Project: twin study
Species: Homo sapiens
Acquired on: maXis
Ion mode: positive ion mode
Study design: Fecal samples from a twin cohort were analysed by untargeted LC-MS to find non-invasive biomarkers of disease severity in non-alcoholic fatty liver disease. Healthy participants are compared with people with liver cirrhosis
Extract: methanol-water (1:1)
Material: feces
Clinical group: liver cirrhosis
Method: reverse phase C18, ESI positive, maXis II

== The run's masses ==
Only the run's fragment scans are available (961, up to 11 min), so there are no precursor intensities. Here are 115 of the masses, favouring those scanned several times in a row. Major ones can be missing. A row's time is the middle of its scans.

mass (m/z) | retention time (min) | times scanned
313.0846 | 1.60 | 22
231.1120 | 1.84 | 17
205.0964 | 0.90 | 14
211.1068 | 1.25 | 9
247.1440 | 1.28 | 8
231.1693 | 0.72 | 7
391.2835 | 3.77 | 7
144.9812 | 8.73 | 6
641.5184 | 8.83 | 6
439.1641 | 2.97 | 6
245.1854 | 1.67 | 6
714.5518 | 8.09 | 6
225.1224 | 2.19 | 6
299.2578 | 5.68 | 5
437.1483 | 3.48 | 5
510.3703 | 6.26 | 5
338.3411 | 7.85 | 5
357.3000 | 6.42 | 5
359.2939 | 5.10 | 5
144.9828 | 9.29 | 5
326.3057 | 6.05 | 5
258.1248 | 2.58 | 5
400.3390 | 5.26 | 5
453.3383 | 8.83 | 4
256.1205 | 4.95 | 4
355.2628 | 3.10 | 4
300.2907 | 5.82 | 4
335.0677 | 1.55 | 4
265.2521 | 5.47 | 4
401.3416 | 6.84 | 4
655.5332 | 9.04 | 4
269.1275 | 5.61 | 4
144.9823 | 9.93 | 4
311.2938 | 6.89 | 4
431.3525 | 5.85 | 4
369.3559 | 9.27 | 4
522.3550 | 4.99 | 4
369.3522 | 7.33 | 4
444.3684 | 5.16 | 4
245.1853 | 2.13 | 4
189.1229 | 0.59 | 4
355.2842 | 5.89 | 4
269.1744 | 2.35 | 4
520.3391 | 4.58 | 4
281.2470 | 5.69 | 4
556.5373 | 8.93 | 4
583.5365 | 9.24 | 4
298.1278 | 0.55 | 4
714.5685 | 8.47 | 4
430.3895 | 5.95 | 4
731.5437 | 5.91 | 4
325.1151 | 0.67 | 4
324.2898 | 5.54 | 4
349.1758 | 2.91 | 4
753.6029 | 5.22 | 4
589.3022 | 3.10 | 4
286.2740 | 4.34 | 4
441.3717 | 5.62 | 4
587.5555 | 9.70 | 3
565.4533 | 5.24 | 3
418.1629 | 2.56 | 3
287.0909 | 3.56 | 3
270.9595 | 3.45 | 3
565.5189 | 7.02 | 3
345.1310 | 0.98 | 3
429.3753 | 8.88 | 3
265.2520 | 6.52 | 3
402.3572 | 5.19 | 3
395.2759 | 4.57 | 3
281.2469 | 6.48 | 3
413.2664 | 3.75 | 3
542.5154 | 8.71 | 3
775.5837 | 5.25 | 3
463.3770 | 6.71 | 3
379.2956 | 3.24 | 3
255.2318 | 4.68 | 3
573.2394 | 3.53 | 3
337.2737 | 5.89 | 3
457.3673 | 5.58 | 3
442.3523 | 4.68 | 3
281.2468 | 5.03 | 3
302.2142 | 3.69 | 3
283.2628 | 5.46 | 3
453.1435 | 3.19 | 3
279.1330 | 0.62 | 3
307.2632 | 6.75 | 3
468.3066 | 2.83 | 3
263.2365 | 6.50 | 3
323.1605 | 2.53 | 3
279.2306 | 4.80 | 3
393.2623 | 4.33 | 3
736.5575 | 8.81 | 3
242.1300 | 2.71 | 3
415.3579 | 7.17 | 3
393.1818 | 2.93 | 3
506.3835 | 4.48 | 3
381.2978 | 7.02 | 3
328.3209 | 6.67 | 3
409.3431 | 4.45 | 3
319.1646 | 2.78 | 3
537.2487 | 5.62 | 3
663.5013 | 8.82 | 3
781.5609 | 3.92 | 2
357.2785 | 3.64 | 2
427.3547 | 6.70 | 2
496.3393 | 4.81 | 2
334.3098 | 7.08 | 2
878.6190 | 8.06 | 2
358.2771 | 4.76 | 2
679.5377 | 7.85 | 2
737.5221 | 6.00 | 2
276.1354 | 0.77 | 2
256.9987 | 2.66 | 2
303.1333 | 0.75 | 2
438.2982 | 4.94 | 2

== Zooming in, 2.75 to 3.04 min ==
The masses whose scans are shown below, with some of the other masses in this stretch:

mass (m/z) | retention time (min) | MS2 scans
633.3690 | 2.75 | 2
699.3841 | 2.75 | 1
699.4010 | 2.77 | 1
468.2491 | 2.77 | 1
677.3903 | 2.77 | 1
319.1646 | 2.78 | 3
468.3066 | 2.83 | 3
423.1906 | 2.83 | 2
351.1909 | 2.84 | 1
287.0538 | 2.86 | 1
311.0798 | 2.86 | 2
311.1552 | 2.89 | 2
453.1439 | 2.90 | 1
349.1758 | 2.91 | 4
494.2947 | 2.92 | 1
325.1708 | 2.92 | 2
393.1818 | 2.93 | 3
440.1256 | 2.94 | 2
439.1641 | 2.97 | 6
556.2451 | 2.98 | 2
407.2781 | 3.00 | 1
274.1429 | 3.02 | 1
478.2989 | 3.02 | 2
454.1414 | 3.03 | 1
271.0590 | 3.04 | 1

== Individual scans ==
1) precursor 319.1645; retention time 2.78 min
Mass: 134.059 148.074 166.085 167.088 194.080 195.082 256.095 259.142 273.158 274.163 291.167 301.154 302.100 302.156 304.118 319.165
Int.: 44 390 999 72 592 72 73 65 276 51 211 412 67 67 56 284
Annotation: C17H23N2O4+; most likely C17H22N2O4 as [M+H]+. No structure assigned.
Peak formulas, by exact mass: 134.059 C8H8NO+; 148.074 C9H10NO+; 166.085 C9H12NO2+; 194.080 C10H12NO3+; 256.095 C15H14NO3+; 259.142 C15H19N2O2+; 273.158 C16H21N2O2+; 291.167 C16H23N2O3+; 319.165 C17H23N2O4+ precursor

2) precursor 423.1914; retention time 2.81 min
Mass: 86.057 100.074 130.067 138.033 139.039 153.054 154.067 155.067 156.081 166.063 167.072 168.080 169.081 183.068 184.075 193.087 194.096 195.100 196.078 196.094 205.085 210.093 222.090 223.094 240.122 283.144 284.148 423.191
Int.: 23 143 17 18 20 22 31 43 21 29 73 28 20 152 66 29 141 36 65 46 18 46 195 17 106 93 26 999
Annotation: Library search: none. No formula scored well. Fragments with one fitting formula: 153.054 C8H9O3+, 139.039 C7H7O3+.

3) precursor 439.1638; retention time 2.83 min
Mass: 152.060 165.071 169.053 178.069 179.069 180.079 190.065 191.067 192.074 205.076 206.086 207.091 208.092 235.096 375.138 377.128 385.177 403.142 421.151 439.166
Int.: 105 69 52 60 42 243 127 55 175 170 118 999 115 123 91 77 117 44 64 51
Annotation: Tentatively CC(O)CCc1nc(Cl)c(CO)n1Cc1ccc(-c2ccccc2-c2nn[nH]n2)cc1 or a related isomer (C22H23ClN6O2, [M+H]+).
Peak formulas, by exact mass: 152.060 C12H8+•; 179.069 C5H12ClN4O+; 180.079 C13H10N+; 192.074 C7H8N6O+•; 205.076 C13H14Cl+; 207.091 C14H11N2+; 235.096 C14H11N4+; 403.142 C22H20ClN6+; 421.151 C22H22ClN6O+; 439.166 C22H24ClN6O2+ precursor
Candidates for C22H23ClN6O2 [M+H]+, with the chance of each: CC(O)CCc1nc(Cl)c(CO)n1Cc1ccc(-c2ccccc2-c2nn[nH]n2)cc1: 41%; CCCC(O)c1nc(Cl)c(CO)n1Cc1ccc(-c2ccccc2-c2nn[nH]n2)cc1: 6%; none of these: 53%

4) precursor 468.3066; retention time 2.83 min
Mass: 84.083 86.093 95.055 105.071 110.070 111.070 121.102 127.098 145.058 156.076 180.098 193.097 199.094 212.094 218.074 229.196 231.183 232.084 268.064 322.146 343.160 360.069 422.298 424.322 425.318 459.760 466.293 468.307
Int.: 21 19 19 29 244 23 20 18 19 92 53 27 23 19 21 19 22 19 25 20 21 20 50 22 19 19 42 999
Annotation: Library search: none. No formula scored well. Precursor loses CH2O2 to 422.298. Fragments with one fitting formula: 156.076 C6H10N3O2+, 110.070 C5H8N3+.

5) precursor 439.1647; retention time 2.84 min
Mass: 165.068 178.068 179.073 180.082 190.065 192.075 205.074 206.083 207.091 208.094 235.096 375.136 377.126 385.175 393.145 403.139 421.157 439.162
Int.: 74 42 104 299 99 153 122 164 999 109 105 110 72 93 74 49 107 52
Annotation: Tentatively CC(O)CCc1nc(Cl)c(CO)n1Cc1ccc(-c2ccccc2-c2nn[nH]n2)cc1 or a related isomer (C22H23ClN6O2, [M+H]+).
Peak formulas, by exact mass: 165.068 C13H9+; 190.065 C14H8N+; 192.075 C9H10N3O2+; 205.074 C14H9N2+; 206.083 C14H10N2+•; 207.091 C14H11N2+; 235.096 C14H11N4+; 377.126 C20H18ClN6+; 385.175 C22H21N6O+; 439.162 C22H24ClN6O2+ precursor
Candidates for C22H23ClN6O2 [M+H]+, with the chance of each: CC(O)CCc1nc(Cl)c(CO)n1Cc1ccc(-c2ccccc2-c2nn[nH]n2)cc1: 41%; CCCC(O)c1nc(Cl)c(CO)n1Cc1ccc(-c2ccccc2-c2nn[nH]n2)cc1: 6%; none of these: 53%

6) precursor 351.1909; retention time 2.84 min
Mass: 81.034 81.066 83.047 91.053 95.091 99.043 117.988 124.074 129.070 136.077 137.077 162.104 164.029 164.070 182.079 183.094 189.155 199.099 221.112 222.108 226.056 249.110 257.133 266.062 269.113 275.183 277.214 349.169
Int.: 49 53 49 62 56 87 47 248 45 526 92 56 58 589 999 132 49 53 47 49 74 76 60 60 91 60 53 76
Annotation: C18H27N2O5+; most likely C18H26N2O5 as [M+H]+. No structure assigned.
Peak formulas, by exact mass: 91.053 C7H7+; 99.043 C5H7O2+; 129.070 C10H9+; 164.070 C9H10NO2+; 182.079 C9H12NO3+; 221.112 C8H17N2O5+; 249.110 C14H17O4+

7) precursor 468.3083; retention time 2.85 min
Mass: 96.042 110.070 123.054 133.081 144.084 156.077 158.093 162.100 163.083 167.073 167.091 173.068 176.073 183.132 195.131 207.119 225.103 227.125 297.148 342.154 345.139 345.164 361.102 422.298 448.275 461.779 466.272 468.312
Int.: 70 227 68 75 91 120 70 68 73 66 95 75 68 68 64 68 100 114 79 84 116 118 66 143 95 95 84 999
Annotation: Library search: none. No formula scored well. Fragments with one fitting formula: 167.091 C6H15O5+, 110.070 C5H8N3+.

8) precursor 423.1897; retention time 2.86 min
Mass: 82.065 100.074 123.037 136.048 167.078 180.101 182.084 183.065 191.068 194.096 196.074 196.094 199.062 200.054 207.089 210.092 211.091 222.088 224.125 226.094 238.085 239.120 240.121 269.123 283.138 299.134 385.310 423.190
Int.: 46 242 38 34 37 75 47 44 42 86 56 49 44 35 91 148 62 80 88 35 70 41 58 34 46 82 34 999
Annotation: Tentatively COc1cc(O)ccc1OCCNCC(O)COc1cccc2[nH]c3ccccc3c12 or a related isomer (C24H26N2O5, [M+H]+). Class: Indoles and derivatives.
Peak formulas, by exact mass: 82.065 C5H8N+; 100.074 C5H10NO+; 180.101 C10H14NO2+; 182.084 C12H10N2+•; 191.068 C11H11O3+; 194.096 C14H12N+; 196.074 C13H10NO+; 199.062 C12H9NO2+•; 200.054 C8H10NO5+; 207.089 C14H11N2+; 222.088 C12H14O4+•; 226.094 C10H14N2O4+•; 238.085 C15H12NO2+; 240.121 C12H18NO4+; 423.190 C24H27N2O5+ precursor

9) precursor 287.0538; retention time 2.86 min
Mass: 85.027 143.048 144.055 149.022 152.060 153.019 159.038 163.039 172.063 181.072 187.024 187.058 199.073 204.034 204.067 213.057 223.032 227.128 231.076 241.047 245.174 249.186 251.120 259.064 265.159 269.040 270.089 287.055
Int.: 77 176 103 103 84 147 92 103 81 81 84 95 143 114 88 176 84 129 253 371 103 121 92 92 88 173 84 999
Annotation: Ion formula probably C15H11O6+.

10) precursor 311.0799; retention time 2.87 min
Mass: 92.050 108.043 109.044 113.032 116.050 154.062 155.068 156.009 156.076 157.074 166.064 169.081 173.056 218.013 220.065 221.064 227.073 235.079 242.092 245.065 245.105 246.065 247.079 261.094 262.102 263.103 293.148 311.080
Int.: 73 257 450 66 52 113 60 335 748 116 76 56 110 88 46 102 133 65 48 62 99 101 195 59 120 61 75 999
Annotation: [M+H]+ of C12H14N4O4S; best candidate, uncertain: Sulfadimethoxine, COc1cc(NS(=O)(=O)c2ccc(N)cc2)nc(OC)n1. Class: Benzene and substituted derivatives.
Peak formulas, by exact mass: 92.050 C6H6N+; 108.043 C4H4N4+•; 154.062 C8H10O3+•; 156.009 C4H4N4OS+•; 156.076 C6H10N3O2+; 173.056 C9H7N3O+•; 218.013 C10H6N2O2S+•; 245.065 C11H9N4O3+; 311.080 C12H15N4O4S+ precursor
Candidates for C12H14N4O4S [M+H]+, with the chance of each: Sulfadimethoxine, COc1cc(NS(=O)(=O)c2ccc(N)cc2)nc(OC)n1: 58%; Sulfadoxine, COc1ncnc(NS(=O)(=O)c2ccc(N)cc2)c1OC: 30%; sulphamoprine, COc1cc(OC)nc(NS(=O)(=O)c2ccc(N)cc2)n1: 4%; none of these: 8%

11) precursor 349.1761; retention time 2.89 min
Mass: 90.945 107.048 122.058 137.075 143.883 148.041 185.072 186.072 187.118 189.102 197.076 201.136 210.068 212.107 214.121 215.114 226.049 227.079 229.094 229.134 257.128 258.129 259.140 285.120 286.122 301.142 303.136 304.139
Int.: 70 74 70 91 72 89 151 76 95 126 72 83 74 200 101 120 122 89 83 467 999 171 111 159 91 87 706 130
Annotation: Ion formula probably C18H25N2O5+. This scan alone may not settle the call.

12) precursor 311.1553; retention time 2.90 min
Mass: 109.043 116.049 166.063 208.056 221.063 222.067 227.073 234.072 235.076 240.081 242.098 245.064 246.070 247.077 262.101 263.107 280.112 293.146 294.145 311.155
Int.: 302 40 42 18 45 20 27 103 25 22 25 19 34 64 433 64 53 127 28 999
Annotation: [M+H]+ of C19H19FN2O; best candidate, uncertain: N-desmethyl-citalopram, CNCCCC1(c2ccc(F)cc2)OCc2cc(C#N)ccc21. This scan alone may not settle the call.
Peak formulas, by exact mass: 109.043 C7H6F+; 116.049 C8H6N+; 240.081 C15H11FNO+; 247.077 C17H10FN+•; 262.101 C18H13FN+; 280.112 C18H15FNO+; 311.155 C19H20FN2O+ precursor
Candidates for C19H19FN2O [M+H]+, with the chance of each: N-desmethyl-citalopram, CNCCCC1(c2ccc(F)cc2)OCc2cc(C#N)ccc21: 54%; [C-]#[N+]c1ccc2c(c1)COC2(CCCNC)c1ccc(F)cc1: 15%; none of these: 31%

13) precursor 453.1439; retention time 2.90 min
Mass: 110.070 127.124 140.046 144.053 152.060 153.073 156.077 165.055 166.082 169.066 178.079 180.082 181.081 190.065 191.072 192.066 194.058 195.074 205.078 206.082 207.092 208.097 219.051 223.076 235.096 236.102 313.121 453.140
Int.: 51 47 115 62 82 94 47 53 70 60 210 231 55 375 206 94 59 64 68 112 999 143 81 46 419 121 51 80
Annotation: C22H22ClN6O3+; most likely C22H21ClN6O3 as [M+H]+. No structure assigned.

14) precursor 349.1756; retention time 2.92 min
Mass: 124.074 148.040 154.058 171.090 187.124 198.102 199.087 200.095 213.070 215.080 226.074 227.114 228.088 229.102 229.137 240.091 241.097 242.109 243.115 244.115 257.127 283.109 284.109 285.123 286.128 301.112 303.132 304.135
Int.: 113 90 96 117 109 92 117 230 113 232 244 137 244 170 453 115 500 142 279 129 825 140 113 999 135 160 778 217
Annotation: Ion formula probably C18H25N2O5+. This scan alone may not settle the call.

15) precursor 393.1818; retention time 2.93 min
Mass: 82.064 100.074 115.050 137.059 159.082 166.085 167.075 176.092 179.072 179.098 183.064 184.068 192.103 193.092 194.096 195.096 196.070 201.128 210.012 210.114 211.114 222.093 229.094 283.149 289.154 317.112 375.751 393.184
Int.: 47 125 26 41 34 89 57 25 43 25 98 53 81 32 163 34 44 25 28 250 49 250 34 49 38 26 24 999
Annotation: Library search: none. No formula scored well. Fragments with one fitting formula: 115.050 C4H7N2O2+, 82.064 C5H8N+.

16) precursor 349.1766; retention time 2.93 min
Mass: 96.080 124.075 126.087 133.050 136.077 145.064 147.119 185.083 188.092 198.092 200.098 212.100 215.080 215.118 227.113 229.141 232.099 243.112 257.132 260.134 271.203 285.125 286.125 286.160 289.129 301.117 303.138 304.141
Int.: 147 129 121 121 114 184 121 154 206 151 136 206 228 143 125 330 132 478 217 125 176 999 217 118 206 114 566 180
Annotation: Ion formula probably C18H25N2O5+. This scan alone may not settle the call.

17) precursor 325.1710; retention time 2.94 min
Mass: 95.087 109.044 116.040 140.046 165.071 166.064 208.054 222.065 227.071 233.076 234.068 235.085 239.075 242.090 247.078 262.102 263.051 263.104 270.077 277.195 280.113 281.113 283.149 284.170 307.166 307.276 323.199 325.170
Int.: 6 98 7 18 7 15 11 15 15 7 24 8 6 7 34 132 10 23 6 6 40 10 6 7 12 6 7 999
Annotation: [M+H]+ of C20H21FN2O; best candidate, uncertain: Citalopram, CN(C)CCCC1(c2ccc(F)cc2)OCc2cc(C#N)ccc21.

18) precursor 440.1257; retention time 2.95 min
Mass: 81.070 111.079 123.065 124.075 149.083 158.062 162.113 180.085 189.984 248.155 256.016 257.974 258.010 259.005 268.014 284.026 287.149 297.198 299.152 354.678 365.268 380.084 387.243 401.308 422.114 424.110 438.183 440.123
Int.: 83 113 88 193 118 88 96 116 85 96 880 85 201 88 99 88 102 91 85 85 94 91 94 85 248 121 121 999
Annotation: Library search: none. No formula scored well. Precursor loses H2O to 422.114. Fragments with one fitting formula: 124.075 C7H10NO+, 123.065 C4H11O4+, 111.079 C7H11O+.

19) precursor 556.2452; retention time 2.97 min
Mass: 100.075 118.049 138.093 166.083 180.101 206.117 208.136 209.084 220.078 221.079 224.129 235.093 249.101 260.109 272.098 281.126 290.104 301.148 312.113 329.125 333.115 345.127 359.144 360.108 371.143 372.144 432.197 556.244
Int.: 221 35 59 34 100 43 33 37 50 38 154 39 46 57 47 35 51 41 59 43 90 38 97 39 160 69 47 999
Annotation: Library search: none. No formula scored well. Fragments with one fitting formula: 118.049 C4H8NO3+, 100.075 C5H10NO+.

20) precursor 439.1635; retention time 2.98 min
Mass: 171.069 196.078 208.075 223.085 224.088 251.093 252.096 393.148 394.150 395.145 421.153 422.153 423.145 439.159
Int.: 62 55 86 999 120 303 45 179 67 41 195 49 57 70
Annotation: C22H24ClN6O2+; most likely C22H23ClN6O2 as [M+H]+. No structure assigned. This scan alone may not settle the call.
Peak formulas, by exact mass: 208.075 C14H10NO+; 223.085 C14H11N2O+; 251.093 C13H16ClN2O+; 421.153 C22H22ClN6O+; 439.159 C22H24ClN6O2+ precursor
Candidates for C22H23ClN6O2 [M+H]+, with the chance of each: CCCCc1nc(Cl)c(C(O)O)n1Cc1ccc(-c2ccccc2-c2nn[nH]n2)cc1: 19%; CCCC(O)c1nc(Cl)c(CO)n1Cc1ccc(-c2ccccc2-c2nn[nH]n2)cc1: 18%; CC(O)CCc1nc(Cl)c(CO)n1Cc1ccc(-c2ccccc2-c2nn[nH]n2)cc1: 6%; none of these: 57%

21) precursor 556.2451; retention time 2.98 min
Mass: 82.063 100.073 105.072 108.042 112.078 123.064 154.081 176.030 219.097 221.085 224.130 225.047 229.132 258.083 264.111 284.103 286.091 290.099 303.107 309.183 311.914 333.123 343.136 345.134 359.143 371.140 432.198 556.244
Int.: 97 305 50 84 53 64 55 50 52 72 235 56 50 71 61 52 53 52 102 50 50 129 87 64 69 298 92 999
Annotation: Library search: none. No formula scored well. Fragments with one fitting formula: 123.064 C4H11O4+.

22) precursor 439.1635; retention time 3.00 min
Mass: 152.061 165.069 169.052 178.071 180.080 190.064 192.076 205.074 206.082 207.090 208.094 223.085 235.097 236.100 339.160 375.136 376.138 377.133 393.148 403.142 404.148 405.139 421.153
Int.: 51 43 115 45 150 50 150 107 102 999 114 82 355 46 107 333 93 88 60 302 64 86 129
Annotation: C22H24ClN6O2+; most likely C22H23ClN6O2 as [M+H]+. No structure assigned. Class: Azoles.
Peak formulas, by exact mass: 165.069 C13H9+; 169.052 C8H10ClN2+; 178.071 C7H8N5O+; 180.080 C13H10N+; 190.064 C14H8N+; 192.076 C9H10N3O2+; 205.074 C14H9N2+; 206.082 C14H10N2+•; 207.090 C14H11N2+; 223.085 C14H11N2O+; 235.097 C13H16ClN2+
Candidates for C22H23ClN6O2 [M+H]+, with the chance of each: CC(O)CCc1nc(Cl)c(CO)n1Cc1ccc(-c2ccccc2-c2nn[nH]n2)cc1: 19%; CCCC(O)c1nc(Cl)c(CO)n1Cc1ccc(-c2ccccc2-c2nn[nH]n2)cc1: 15%; none of these: 66%

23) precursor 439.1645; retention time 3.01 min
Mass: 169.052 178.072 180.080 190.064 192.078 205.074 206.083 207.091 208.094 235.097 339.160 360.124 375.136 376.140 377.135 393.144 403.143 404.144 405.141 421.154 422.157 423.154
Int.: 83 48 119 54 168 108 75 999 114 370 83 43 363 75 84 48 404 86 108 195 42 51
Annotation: C22H24ClN6O2+; most likely C22H23ClN6O2 as [M+H]+. No structure assigned. Class: Azoles.
Peak formulas, by exact mass: 169.052 C8H10ClN2+; 178.072 C7H8N5O+; 180.080 C13H10N+; 190.064 C14H8N+; 192.078 C8H15ClNO2+; 205.074 C14H9N2+; 207.091 C14H11N2+; 235.097 C14H11N4+
Candidates for C22H23ClN6O2 [M+H]+, with the chance of each: CC(O)CCc1nc(Cl)c(CO)n1Cc1ccc(-c2ccccc2-c2nn[nH]n2)cc1: 19%; CCCC(O)c1nc(Cl)c(CO)n1Cc1ccc(-c2ccccc2-c2nn[nH]n2)cc1: 15%; none of these: 66%

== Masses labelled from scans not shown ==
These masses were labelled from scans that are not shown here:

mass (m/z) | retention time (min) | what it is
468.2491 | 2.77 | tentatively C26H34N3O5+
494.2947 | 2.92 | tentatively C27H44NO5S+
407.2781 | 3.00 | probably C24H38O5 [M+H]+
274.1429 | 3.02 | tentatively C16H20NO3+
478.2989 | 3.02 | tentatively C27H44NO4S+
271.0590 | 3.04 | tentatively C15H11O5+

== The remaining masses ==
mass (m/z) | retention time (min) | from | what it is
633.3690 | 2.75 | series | probably a PEG-type polymer or detergent, in a series with steps of C2H4O
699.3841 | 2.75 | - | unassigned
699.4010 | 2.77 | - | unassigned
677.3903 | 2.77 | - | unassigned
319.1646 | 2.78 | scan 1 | probably C17H22N2O4 [M+H]+
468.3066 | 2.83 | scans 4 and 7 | unassigned
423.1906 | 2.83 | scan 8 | tentatively COc1cc(O)ccc1OCCNCC(O)COc1cccc2[nH]c3ccccc3c12 or an isomer, C24H26N2O5 [M+H]+
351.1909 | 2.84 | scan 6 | probably C18H26N2O5 [M+H]+
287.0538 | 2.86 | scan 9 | tentatively C15H11O6+
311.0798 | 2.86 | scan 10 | tentatively Sulfadimethoxine, C12H14N4O4S [M+H]+, often an added standard
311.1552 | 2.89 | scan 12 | tentatively N-desmethyl-citalopram, C19H19FN2O [M+H]+
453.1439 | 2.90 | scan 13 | probably C22H21ClN6O3 [M+H]+
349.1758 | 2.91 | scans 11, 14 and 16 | tentatively C18H25N2O5+
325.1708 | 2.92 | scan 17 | tentatively Citalopram, C20H21FN2O [M+H]+
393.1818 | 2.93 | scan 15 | unassigned
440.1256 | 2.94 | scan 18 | unassigned
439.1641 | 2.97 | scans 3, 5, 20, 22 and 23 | tentatively CC(O)CCc1nc(Cl)c(CO)n1Cc1ccc(-c2ccccc2-c2nn[nH]n2)cc1 or an isomer, C22H23ClN6O2 [M+H]+
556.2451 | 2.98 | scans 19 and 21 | unassigned
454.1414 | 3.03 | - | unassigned